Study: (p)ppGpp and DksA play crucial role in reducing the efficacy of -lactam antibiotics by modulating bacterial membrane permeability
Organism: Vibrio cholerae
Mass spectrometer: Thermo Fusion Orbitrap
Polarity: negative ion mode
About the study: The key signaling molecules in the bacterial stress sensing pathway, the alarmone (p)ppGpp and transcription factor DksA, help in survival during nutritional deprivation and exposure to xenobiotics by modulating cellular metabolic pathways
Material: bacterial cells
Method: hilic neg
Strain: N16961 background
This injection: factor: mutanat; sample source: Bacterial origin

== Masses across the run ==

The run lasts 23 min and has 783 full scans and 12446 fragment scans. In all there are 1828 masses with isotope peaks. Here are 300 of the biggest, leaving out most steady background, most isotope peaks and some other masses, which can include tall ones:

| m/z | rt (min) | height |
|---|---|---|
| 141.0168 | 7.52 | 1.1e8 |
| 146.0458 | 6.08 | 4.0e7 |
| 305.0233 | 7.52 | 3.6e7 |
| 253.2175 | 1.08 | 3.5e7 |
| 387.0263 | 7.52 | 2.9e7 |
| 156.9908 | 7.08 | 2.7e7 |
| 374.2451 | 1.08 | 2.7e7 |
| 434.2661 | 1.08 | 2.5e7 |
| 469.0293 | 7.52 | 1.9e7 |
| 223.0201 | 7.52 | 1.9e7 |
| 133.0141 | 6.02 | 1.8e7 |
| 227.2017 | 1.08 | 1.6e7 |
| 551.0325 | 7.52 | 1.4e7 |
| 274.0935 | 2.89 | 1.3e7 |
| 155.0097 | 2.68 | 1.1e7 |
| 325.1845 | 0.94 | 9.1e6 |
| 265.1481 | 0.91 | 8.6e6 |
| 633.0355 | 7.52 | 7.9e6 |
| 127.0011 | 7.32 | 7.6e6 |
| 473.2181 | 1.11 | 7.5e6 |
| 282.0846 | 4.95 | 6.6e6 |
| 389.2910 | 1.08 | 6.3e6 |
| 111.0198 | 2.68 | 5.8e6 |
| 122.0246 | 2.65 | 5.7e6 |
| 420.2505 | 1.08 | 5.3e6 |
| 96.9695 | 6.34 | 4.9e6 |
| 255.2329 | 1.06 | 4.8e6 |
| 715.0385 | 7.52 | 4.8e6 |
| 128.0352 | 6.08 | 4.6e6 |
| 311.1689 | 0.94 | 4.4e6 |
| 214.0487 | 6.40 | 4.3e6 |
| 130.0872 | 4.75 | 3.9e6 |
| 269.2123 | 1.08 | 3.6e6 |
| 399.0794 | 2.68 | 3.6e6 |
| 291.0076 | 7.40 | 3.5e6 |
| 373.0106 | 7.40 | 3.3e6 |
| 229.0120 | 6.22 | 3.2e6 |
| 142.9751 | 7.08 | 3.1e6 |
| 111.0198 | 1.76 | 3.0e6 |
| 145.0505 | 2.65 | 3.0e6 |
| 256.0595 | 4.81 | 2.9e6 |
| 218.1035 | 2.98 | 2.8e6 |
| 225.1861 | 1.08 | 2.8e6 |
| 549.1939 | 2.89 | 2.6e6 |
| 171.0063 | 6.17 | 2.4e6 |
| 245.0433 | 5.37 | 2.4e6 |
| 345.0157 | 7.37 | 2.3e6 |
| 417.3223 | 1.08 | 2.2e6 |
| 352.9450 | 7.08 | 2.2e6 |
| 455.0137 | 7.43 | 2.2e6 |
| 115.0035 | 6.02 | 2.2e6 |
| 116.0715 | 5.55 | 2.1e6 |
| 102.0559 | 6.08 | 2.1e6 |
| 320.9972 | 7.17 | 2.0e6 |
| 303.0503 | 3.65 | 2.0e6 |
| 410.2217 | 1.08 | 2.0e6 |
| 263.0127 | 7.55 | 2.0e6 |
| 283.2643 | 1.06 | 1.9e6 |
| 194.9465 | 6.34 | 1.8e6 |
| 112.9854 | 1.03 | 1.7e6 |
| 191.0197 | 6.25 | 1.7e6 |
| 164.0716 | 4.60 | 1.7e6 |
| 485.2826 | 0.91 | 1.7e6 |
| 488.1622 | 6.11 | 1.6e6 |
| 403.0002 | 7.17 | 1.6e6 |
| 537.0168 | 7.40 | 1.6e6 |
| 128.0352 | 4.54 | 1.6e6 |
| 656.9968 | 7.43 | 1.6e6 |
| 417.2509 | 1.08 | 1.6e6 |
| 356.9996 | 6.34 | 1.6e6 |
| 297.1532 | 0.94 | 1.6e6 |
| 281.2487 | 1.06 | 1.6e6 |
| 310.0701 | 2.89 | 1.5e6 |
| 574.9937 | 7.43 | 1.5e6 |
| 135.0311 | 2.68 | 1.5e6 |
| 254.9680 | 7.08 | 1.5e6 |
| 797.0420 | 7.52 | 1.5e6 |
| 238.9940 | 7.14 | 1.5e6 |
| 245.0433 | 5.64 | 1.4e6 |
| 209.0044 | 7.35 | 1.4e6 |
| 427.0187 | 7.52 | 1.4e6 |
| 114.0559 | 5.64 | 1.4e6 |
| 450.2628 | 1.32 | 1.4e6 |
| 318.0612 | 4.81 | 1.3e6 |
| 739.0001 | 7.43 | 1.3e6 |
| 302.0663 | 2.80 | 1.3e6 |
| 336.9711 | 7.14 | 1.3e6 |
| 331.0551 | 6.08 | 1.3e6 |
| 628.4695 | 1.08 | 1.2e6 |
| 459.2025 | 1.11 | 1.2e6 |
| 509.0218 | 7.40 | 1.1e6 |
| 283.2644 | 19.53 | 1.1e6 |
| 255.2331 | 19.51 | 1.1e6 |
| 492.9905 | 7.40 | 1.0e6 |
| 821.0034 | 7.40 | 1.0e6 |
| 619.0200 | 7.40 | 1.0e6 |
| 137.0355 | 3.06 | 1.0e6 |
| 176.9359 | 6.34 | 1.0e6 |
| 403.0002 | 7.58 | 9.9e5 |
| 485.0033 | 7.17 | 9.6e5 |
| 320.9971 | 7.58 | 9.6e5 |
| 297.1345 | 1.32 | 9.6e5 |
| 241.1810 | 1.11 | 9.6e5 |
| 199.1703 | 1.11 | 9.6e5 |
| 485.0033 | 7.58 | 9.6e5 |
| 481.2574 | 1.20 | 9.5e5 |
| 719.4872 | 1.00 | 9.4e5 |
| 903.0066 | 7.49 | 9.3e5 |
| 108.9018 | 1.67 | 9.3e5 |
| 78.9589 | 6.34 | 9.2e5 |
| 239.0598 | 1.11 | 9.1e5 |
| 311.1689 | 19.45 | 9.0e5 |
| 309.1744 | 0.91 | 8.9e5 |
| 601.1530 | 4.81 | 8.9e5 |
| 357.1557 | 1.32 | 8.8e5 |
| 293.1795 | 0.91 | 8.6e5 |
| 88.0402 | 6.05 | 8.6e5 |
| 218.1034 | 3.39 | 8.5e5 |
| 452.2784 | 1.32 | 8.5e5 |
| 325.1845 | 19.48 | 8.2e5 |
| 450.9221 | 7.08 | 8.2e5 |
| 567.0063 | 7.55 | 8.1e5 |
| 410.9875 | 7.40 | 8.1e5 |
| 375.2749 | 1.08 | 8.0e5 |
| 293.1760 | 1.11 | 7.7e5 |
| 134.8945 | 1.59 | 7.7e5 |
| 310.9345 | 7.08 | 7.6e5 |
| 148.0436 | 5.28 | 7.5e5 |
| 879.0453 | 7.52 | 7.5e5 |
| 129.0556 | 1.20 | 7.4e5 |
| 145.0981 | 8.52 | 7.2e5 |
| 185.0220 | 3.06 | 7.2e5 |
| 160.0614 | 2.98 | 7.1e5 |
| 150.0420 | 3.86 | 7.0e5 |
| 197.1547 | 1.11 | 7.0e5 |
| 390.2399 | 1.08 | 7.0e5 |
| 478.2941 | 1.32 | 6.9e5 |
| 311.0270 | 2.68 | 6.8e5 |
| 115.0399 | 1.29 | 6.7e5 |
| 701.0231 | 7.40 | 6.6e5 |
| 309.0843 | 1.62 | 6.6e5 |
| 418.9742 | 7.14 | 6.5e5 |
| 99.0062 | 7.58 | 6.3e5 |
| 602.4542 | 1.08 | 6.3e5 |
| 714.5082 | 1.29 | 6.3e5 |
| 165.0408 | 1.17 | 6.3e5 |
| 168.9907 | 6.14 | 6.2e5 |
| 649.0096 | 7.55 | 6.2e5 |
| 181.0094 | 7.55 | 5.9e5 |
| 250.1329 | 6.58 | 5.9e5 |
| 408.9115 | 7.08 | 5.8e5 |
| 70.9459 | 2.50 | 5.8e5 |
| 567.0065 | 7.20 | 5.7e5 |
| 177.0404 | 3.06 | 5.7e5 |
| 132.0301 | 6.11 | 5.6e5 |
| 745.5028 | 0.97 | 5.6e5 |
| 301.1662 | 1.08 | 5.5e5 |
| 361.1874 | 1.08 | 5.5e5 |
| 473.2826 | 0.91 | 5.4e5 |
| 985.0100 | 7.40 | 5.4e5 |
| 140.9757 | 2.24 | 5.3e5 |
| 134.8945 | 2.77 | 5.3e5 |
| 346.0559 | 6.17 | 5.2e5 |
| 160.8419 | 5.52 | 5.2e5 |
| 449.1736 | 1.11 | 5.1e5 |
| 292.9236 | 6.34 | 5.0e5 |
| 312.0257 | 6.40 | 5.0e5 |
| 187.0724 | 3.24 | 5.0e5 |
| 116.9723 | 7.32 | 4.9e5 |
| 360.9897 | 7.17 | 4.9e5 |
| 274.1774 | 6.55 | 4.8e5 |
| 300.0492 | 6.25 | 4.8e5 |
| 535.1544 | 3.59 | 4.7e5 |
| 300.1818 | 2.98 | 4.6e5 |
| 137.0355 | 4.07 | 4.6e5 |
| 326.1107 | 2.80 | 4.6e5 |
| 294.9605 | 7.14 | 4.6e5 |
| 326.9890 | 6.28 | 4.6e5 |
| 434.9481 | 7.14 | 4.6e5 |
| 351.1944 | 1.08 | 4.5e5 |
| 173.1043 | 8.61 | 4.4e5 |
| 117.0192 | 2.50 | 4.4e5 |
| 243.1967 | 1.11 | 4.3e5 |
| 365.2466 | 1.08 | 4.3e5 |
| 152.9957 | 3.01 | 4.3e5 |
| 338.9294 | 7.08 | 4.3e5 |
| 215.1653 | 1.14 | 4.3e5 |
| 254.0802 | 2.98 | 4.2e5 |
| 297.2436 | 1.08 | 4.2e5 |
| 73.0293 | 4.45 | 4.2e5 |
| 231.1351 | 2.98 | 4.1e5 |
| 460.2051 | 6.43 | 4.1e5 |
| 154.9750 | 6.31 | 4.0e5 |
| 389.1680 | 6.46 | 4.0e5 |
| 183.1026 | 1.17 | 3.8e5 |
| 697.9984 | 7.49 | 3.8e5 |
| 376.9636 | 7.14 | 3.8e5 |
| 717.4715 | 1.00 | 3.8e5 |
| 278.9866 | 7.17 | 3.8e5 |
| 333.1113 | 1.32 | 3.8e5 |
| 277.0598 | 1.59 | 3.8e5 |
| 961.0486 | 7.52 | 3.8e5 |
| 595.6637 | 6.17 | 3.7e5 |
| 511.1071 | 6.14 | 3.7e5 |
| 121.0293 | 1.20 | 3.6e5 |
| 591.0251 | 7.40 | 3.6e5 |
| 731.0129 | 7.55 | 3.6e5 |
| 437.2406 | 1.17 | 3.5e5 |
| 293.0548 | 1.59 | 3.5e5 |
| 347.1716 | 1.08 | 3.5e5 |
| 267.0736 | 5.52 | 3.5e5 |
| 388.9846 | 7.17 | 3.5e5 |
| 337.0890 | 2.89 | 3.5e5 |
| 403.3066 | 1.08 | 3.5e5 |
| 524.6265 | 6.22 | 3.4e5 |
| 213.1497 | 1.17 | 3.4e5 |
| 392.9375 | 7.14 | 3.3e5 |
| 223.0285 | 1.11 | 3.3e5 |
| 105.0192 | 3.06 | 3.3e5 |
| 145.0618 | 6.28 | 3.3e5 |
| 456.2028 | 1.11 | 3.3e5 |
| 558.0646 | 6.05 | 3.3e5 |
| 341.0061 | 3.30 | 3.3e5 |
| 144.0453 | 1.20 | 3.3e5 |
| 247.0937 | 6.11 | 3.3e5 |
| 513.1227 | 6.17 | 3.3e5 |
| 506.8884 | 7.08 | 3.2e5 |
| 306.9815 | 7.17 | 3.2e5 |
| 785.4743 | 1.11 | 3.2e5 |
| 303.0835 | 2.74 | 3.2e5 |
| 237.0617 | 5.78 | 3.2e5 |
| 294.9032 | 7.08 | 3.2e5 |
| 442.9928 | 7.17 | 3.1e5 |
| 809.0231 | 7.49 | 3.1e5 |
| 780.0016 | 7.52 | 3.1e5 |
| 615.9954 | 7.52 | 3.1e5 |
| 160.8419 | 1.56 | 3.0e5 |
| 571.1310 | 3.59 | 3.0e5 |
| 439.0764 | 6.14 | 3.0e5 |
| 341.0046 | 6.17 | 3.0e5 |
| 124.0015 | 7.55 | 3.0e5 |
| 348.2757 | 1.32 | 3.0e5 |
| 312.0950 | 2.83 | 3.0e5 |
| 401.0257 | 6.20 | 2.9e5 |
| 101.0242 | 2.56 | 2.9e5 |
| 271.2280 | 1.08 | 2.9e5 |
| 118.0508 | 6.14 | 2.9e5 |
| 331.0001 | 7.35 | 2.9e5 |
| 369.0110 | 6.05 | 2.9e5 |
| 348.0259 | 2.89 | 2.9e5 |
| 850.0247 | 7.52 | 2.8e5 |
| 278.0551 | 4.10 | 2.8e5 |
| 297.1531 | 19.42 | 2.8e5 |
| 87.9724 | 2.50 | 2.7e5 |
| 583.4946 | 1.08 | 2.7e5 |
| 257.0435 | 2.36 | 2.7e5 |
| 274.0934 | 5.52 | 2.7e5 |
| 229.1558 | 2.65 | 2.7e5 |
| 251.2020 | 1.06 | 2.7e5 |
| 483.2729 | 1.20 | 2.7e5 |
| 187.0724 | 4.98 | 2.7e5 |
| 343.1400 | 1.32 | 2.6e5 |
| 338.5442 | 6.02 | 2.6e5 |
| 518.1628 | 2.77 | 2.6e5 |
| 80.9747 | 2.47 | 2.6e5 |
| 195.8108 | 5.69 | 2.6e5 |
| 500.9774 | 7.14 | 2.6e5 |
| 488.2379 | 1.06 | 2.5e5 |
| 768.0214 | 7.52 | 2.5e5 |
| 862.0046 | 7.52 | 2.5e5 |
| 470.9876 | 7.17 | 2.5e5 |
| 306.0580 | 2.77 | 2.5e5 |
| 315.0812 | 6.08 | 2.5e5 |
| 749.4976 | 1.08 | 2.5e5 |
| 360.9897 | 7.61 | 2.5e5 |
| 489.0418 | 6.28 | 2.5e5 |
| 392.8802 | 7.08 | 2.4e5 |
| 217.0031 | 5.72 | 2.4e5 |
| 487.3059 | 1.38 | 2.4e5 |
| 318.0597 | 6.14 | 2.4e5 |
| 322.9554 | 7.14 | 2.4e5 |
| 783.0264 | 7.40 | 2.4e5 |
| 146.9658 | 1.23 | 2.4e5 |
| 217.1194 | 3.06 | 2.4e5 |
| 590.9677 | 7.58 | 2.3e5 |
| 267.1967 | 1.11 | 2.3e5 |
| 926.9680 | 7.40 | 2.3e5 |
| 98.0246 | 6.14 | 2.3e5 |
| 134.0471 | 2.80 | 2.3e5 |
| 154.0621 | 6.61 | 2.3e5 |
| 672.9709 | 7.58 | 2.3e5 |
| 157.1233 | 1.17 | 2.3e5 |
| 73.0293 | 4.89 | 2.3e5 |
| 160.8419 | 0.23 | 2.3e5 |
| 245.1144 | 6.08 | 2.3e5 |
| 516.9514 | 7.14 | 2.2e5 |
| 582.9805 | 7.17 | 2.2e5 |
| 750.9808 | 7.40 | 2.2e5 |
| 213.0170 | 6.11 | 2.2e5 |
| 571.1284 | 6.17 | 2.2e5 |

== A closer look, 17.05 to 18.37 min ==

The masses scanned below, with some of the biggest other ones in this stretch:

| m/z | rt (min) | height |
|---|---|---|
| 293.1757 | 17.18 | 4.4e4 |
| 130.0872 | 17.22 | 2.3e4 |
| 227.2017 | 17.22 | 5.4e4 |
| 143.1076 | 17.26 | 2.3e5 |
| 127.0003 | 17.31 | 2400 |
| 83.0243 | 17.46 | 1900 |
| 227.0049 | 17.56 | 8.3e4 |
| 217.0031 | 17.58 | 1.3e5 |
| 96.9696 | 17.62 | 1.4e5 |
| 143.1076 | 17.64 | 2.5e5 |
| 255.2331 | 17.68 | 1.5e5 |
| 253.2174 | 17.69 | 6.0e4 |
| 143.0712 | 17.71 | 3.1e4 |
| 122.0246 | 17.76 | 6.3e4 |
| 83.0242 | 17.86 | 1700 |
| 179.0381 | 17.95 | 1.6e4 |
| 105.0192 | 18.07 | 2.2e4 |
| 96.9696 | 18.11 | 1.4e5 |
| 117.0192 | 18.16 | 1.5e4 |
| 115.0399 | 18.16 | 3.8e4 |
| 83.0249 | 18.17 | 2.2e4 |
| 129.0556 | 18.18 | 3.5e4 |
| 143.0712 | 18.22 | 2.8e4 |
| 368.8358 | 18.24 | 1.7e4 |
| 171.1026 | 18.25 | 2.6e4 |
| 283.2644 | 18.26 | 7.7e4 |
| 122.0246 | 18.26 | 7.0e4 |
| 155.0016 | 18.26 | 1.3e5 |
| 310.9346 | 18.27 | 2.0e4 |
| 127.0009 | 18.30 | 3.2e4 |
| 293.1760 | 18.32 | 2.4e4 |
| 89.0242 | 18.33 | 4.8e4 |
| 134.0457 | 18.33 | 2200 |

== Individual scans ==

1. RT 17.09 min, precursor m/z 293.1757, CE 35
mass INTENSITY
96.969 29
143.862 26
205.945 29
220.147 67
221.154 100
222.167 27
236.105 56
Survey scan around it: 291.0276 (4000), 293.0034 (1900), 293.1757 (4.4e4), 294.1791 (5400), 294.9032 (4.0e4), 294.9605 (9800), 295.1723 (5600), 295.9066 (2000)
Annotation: Composition C17H25O4-; not identified further.
Fragment ions:
m/z 220.147 C14H20O2-•
m/z 221.154 C14H21O2- (loss of C3H4O2)
m/z 236.105 C13H16O4-•

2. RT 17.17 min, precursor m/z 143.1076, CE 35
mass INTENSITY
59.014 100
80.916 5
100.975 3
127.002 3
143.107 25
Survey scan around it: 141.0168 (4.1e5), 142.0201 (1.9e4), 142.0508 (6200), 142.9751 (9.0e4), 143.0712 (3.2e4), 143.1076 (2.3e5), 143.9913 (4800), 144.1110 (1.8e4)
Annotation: Composition C8H15O2-; not identified further.
Fragment ions:
m/z 59.014 C2H3O2- (loss of C6H12)
m/z 143.107 C8H15O2- (precursor)

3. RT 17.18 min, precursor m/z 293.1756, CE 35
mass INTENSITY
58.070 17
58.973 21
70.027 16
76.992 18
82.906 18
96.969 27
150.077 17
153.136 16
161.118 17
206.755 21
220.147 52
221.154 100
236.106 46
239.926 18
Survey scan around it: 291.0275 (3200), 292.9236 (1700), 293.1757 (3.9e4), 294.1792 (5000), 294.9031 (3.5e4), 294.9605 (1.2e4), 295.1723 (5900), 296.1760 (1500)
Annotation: Composition C17H25O4-; not identified further. This scan alone may not settle the call.

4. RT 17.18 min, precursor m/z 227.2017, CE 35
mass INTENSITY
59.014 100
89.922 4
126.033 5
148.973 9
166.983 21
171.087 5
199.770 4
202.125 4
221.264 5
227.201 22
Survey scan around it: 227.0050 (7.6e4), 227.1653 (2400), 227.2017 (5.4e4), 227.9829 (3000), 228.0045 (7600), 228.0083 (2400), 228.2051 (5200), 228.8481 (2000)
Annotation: Composition C14H27O2-; not identified further.
Fragment ions:
m/z 59.014 C2H3O2- (loss of C12H24)
m/z 227.201 C14H27O2- (precursor)

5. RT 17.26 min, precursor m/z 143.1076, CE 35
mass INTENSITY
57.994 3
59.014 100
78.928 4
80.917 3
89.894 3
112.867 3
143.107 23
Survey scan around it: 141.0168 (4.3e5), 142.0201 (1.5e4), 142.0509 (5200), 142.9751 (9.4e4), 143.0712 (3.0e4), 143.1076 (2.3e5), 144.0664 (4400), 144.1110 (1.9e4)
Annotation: Ion C8H15O2-, likely [M-H]- of C8H16O2; structure open.
Ranked candidates for C8H16O2 [M-H]-:
Hexyl acetate, CCCCCCOC(C)=O (25%)
none of these (75%)
Fragment ions:
m/z 59.014 C2H3O2- (loss of C6H12)
m/z 143.107 C8H15O2- (precursor)

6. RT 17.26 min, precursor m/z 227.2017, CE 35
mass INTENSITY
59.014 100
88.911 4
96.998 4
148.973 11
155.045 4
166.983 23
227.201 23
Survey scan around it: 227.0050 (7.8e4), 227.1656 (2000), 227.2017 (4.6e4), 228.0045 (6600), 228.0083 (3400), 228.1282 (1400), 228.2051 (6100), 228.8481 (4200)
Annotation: Composition C14H27O2-; not identified further. Likely class: Fatty Acyls.
Fragment ions:
m/z 59.014 C2H3O2- (loss of C12H24)
m/z 227.201 C14H27O2- (precursor)

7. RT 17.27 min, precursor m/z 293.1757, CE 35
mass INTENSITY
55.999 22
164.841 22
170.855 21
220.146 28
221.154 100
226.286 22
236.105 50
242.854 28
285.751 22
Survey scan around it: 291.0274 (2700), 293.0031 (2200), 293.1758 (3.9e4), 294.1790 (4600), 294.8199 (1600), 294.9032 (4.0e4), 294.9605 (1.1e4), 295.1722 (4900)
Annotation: Composition C17H25O4-; not identified further.
Fragment ions:
m/z 220.146 C14H20O2-•
m/z 221.154 C14H21O2- (loss of C3H4O2)
m/z 236.105 C13H16O4-•

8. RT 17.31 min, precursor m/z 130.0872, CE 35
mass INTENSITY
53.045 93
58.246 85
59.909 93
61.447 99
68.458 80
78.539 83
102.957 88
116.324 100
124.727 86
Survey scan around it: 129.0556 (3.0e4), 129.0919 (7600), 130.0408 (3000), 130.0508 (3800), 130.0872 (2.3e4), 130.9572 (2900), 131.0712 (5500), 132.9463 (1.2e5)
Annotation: Ion formula probably C6H12NO2-. Much of the strong signal is not assigned to this ion.

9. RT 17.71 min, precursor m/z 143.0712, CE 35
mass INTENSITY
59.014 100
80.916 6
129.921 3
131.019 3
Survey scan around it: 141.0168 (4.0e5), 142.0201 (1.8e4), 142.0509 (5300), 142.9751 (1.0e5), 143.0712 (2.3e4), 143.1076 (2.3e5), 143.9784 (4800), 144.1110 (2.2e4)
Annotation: Ion C7H11O3-, likely [M-H]- of C7H12O3; structure open. The spectrum may be mixed.
Fragment ions:
m/z 59.014 C2H3O2- (loss of C5H8O)

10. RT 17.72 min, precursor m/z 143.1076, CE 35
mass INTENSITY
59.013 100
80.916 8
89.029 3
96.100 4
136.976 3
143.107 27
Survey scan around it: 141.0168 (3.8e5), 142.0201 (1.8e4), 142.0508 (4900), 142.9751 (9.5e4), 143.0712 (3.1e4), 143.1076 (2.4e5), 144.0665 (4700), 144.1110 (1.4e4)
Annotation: Ion C8H15O2-, likely [M-H]- of C8H16O2; structure open.
Ranked candidates for C8H16O2 [M-H]-:
Hexyl acetate, CCCCCCOC(C)=O (25%)
none of these (75%)
Fragment ions:
m/z 59.013 C2H3O2- (loss of C6H12)
m/z 143.107 C8H15O2- (precursor)

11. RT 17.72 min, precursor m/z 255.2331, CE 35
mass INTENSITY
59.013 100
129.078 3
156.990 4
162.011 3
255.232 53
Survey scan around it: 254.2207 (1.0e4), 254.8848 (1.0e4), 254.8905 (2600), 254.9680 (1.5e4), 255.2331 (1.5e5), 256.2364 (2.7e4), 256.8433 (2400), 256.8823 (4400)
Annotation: Ion C16H31O2-, likely [M-H]- of C16H32O2; structure open.
Ranked candidates for C16H32O2 [M-H]-:
Tetradecyl acetate, CCCCCCCCCCCCCCOC(C)=O (25%)
tetradecan-2-yl acetate, CCCCCCCCCCCCC(C)OC(C)=O (4%)
tetradecan-6-yl acetate, CCCCCCCCC(CCCCC)OC(C)=O (3%)
tetradecan-7-yl acetate, CCCCCCCC(CCCCCC)OC(C)=O (3%)
none of these (65%)
Fragment ions:
m/z 59.013 C2H3O2- (loss of C14H28)
m/z 255.232 C16H31O2- (precursor)

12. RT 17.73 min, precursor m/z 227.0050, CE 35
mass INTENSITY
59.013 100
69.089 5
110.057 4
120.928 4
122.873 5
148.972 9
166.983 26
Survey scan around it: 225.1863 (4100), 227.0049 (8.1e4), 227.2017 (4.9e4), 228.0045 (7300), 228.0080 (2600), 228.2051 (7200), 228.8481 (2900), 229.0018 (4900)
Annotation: Precursor loses C2H4O2 to 166.983. Tentative formulas, best first: C6H11O5S2- 0.35.

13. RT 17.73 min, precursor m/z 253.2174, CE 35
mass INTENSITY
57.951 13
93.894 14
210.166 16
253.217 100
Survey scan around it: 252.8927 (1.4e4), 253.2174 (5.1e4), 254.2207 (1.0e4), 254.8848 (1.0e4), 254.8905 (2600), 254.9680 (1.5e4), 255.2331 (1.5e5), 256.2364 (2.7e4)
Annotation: Ion formula probably C16H29O2-.

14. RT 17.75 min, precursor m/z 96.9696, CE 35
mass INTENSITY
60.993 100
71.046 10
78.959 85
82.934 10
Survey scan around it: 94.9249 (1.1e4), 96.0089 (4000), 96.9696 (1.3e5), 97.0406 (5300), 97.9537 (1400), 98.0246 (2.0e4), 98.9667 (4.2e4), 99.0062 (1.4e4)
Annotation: Ion CH2ClO3-, likely [M-H]- of CH3ClO3; structure open. This scan alone may not settle the call.
Ranked candidates:
chloromethanetriol, OC(O)(O)Cl as [M-H]- (28%)
Carbonic acid, O=C(O)O as [M+Cl]- (5%)
dihydroxymethyl hypochlorite, OC(O)OCl as [M-H]- (3%)
none of these (64%)
Fragment ions:
m/z 60.993 CHO3- (loss of HCl)
m/z 78.959 CClO2- (loss of H2O)

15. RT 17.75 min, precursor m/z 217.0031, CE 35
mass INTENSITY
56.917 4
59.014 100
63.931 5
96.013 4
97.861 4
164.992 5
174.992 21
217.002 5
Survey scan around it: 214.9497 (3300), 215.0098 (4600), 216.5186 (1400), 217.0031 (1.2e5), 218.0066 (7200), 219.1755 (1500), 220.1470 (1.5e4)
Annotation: Precursor loses C2H2O to 174.992. Tentative formulas, best first: C4H11O6P2- 0.13.

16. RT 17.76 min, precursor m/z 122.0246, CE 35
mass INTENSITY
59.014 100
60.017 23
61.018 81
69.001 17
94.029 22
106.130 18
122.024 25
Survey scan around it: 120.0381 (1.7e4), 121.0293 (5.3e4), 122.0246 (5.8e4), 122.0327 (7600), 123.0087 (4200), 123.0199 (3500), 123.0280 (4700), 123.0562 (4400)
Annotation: Ion C6H4NO2-, likely [M-H]- of C6H5NO2; structure open.

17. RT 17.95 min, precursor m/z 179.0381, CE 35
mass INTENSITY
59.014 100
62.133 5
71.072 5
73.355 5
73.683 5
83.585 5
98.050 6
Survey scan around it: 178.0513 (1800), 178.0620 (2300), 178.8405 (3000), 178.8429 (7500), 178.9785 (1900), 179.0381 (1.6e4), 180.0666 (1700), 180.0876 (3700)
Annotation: Ion formula probably C6H11O4S-.
Fragment ions:
m/z 59.014 C2H3O2- (loss of C4H8O2S)

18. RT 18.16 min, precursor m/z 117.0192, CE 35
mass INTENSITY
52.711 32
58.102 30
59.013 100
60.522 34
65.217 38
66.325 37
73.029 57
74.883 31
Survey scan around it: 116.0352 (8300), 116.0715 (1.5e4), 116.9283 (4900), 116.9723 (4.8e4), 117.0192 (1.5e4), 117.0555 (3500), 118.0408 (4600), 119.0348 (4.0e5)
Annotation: Composition C4H5O4-; not identified further. Much of the strong signal is not assigned to this ion. The spectrum may be mixed.

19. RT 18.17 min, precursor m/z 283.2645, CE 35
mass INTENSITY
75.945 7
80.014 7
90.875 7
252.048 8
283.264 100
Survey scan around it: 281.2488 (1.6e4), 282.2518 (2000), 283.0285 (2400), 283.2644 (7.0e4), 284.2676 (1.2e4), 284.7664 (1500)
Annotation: Ion formula probably C18H35O2-.

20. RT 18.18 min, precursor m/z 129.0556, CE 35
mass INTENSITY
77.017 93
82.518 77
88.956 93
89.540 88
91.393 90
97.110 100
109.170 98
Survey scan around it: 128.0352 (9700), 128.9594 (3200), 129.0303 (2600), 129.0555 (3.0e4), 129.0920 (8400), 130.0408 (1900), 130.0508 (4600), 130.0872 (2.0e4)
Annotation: Ion formula probably C6H9O3-. This scan alone may not settle the call. Much of the strong signal is not assigned to this ion.

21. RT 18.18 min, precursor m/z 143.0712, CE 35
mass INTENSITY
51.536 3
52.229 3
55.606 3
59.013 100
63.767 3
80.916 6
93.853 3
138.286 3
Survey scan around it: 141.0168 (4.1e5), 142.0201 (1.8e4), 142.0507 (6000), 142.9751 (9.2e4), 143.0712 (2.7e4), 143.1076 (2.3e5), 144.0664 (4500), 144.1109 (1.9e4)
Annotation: Ion C7H11O3-, likely [M-H]- of C7H12O3; structure open. The spectrum may be mixed.
Fragment ions:
m/z 59.013 C2H3O2- (loss of C5H8O)

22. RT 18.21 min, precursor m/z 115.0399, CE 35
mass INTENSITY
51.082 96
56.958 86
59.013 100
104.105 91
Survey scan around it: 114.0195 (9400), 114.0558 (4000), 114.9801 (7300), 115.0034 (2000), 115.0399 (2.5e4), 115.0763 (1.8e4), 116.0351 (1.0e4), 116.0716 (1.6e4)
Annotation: Ion formula probably C5H7O3-. Much of the strong signal is not assigned to this ion. The spectrum may be mixed.

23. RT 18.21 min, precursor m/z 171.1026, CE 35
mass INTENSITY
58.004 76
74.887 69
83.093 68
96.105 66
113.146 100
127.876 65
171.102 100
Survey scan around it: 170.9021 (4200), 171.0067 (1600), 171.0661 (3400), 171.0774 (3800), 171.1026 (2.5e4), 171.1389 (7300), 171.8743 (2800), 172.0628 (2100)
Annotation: Ion formula probably C9H15O3-. This scan alone may not settle the call. Much of the strong signal is not assigned to this ion.

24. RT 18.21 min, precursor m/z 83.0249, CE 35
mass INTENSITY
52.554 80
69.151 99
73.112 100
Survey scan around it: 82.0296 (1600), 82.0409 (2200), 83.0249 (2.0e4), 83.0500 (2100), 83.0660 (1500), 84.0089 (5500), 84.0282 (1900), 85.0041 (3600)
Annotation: Ion formula probably C3H3N2O-. This scan alone may not settle the call. Much of the strong signal is not assigned to this ion.

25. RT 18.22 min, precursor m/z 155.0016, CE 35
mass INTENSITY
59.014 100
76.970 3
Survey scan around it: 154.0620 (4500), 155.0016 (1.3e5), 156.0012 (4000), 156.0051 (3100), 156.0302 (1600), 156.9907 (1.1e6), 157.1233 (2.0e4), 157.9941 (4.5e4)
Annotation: Ion formula probably C3H7O5S-. This spectrum alone may not be enough to confirm it.
Ranked candidates for C3H8O5S [M-H]-:
LLQ, O=S(=O)(O)CC(O)CO (45%)
2,2-dihydroxypropane-1-sulfonic acid, CC(O)(O)CS(=O)(=O)O (3%)
none of these (52%)
Fragment ions:
m/z 59.014 C2H3O2- (loss of CH4O3S)

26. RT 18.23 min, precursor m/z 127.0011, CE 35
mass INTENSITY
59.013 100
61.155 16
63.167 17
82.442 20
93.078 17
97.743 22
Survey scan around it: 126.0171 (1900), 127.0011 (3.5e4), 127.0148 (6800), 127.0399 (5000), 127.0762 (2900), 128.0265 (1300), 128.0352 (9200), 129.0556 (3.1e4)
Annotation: Ion C3H4NaO4-, likely [M+Na-2H]- of C3H6O4; structure open. This ion alone may not settle the call.
Fragment ions:
m/z 59.013 C2H3O2- (loss of CHNaO2)

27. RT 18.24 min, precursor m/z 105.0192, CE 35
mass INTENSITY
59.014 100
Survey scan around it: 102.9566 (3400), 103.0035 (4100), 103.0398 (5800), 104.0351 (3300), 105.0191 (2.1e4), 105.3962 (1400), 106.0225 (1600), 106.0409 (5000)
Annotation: Composition C3H5O4-; not identified further. This scan alone may not settle the call.
Fragment ions:
m/z 59.014 C2H3O2- (loss of CH2O2)

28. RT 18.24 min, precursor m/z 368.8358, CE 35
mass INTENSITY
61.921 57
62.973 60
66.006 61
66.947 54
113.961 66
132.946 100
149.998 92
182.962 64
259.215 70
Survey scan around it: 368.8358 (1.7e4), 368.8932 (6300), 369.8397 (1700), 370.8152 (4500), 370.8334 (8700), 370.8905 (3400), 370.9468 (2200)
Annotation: Likely inorganic or metal-containing ion.

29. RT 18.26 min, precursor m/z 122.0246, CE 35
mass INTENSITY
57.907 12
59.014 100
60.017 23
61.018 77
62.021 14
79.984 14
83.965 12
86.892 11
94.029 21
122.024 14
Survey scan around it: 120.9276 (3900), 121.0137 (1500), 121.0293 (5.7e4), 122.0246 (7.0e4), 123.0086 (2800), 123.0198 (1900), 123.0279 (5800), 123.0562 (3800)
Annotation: Ion C6H4NO2-, likely [M-H]- of C6H5NO2; structure open.

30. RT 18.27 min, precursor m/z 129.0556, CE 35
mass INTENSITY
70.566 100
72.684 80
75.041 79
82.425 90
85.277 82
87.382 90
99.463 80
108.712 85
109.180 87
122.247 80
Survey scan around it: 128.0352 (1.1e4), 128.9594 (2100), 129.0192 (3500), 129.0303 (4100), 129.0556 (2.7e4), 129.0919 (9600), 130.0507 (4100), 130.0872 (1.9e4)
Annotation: Ion formula probably C6H9O3-. This scan alone may not settle the call. Much of the strong signal is not assigned to this ion.

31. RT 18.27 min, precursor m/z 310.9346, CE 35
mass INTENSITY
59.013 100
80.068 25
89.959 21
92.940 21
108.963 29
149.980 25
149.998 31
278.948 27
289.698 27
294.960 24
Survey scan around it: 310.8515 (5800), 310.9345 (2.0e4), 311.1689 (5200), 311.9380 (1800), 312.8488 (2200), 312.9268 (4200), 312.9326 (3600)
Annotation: Likely inorganic or metal-containing ion.

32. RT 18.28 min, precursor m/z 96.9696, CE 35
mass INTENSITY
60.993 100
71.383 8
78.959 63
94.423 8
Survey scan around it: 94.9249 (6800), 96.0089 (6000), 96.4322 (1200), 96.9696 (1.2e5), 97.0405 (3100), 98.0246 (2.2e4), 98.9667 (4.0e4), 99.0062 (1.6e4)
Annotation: Ion CH2ClO3-, likely [M-H]- of CH3ClO3; structure open. This scan alone may not settle the call.
Ranked candidates:
chloromethanetriol, OC(O)(O)Cl as [M-H]- (28%)
Carbonic acid, O=C(O)O as [M+Cl]- (9%)
none of these (63%)
Fragment ions:
m/z 60.993 CHO3- (loss of HCl)
m/z 78.959 CClO2- (loss of H2O)

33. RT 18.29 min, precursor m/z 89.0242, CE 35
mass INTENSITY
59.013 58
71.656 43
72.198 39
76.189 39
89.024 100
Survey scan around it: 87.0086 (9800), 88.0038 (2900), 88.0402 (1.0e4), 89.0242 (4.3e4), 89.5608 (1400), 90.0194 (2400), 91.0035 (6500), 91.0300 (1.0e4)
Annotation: Ion formula probably C3H5O3-. This scan alone may not settle the call.

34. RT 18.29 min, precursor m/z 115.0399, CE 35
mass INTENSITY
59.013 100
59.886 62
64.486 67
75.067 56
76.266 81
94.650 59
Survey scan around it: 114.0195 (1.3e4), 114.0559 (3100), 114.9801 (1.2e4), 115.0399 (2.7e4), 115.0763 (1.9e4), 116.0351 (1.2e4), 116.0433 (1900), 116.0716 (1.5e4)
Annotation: Ion formula probably C5H7O3-. Much of the strong signal is not assigned to this ion. The spectrum may be mixed.

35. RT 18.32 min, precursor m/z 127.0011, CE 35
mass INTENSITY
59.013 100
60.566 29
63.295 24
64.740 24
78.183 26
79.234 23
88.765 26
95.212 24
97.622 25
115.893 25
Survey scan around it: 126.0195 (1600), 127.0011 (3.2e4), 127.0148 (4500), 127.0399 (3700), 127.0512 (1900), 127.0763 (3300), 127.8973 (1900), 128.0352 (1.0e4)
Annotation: Composition C3H4NaO4-; not identified further. This ion alone may not settle the call. Much of the strong signal is not assigned to this ion.

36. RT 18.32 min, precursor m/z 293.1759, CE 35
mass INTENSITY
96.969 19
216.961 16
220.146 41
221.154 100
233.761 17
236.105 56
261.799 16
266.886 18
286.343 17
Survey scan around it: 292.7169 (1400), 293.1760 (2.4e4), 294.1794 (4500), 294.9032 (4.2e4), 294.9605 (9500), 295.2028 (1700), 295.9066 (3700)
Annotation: Composition C17H25O4-; not identified further. This scan alone may not settle the call.
Fragment ions:
m/z 220.146 C14H20O2-•
m/z 221.154 C14H21O2- (loss of C3H4O2)
m/z 236.105 C13H16O4-•

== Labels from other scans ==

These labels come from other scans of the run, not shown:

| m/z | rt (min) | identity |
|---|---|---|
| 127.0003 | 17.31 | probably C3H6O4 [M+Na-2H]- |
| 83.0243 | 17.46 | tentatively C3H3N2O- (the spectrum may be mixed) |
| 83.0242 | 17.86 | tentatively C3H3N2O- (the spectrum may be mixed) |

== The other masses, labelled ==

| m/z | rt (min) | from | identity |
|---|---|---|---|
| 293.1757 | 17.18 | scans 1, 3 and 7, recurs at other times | C17H25O4- (perhaps background, or a peak's tail) |
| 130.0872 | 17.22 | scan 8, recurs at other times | tentatively C6H12NO2- (the spectrum may be mixed) (perhaps background, or a peak's tail) |
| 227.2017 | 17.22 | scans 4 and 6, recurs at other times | C14H27O2- (perhaps background, or a peak's tail) |
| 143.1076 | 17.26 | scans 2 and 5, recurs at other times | probably C8H16O2 [M-H]- (perhaps background, or a peak's tail) |
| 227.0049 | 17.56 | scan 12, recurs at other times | not assigned (perhaps background, or a peak's tail) |
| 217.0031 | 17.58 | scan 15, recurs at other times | not assigned (perhaps background, or a peak's tail) |
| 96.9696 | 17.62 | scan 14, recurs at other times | probably CH3ClO3 [M-H]- (perhaps background, or a peak's tail) |
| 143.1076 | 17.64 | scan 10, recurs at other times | probably C8H16O2 [M-H]- (perhaps background, or a peak's tail) |
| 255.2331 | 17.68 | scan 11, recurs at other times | probably C16H32O2 [M-H]- (perhaps background, or a peak's tail) |
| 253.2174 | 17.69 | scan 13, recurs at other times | tentatively C16H29O2- (perhaps background, or a peak's tail) |
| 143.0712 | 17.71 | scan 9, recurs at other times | probably C7H12O3 [M-H]- (the spectrum may be mixed) (perhaps background, or a peak's tail) |
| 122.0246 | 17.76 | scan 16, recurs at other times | probably C6H5NO2 [M-H]- (perhaps background, or a peak's tail) |
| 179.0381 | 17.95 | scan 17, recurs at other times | tentatively C6H11O4S- (perhaps background, or a peak's tail) |
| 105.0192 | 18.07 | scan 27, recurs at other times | probably C3H5O4- (perhaps background, or a peak's tail) |
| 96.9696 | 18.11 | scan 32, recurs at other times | probably CH3ClO3 [M-H]- (perhaps background, or a peak's tail) |
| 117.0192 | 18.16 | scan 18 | probably C4H5O4- (the spectrum may be mixed) |
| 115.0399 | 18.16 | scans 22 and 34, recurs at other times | tentatively C5H7O3- (the spectrum may be mixed) (perhaps background, or a peak's tail) |
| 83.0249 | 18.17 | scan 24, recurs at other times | tentatively C3H3N2O- (the spectrum may be mixed) (perhaps background, or a peak's tail) |
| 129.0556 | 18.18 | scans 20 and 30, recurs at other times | tentatively C6H9O3- (the spectrum may be mixed) (perhaps background, or a peak's tail) |
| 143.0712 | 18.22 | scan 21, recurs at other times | probably C7H12O3 [M-H]- (the spectrum may be mixed) (perhaps background, or a peak's tail) |
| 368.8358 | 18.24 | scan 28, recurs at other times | probably an inorganic or metal-containing ion (perhaps background, or a peak's tail) |
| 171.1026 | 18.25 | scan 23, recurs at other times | tentatively C9H15O3- (the spectrum may be mixed) (perhaps background, or a peak's tail) |
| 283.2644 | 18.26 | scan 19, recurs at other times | tentatively C18H35O2- (perhaps background, or a peak's tail) |
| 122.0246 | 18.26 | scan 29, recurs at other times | probably C6H5NO2 [M-H]- (perhaps background, or a peak's tail) |
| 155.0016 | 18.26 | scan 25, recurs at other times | tentatively C3H7O5S- (perhaps background, or a peak's tail) |
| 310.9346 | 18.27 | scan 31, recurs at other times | probably an inorganic or metal-containing ion (perhaps background, or a peak's tail) |
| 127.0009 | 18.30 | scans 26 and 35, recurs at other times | probably C3H6O4 [M+Na-2H]- (perhaps background, or a peak's tail) |
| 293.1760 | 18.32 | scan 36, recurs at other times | probably C17H25O4- (perhaps background, or a peak's tail) |
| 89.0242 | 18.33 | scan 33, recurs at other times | tentatively C3H5O3- (perhaps background, or a peak's tail) |
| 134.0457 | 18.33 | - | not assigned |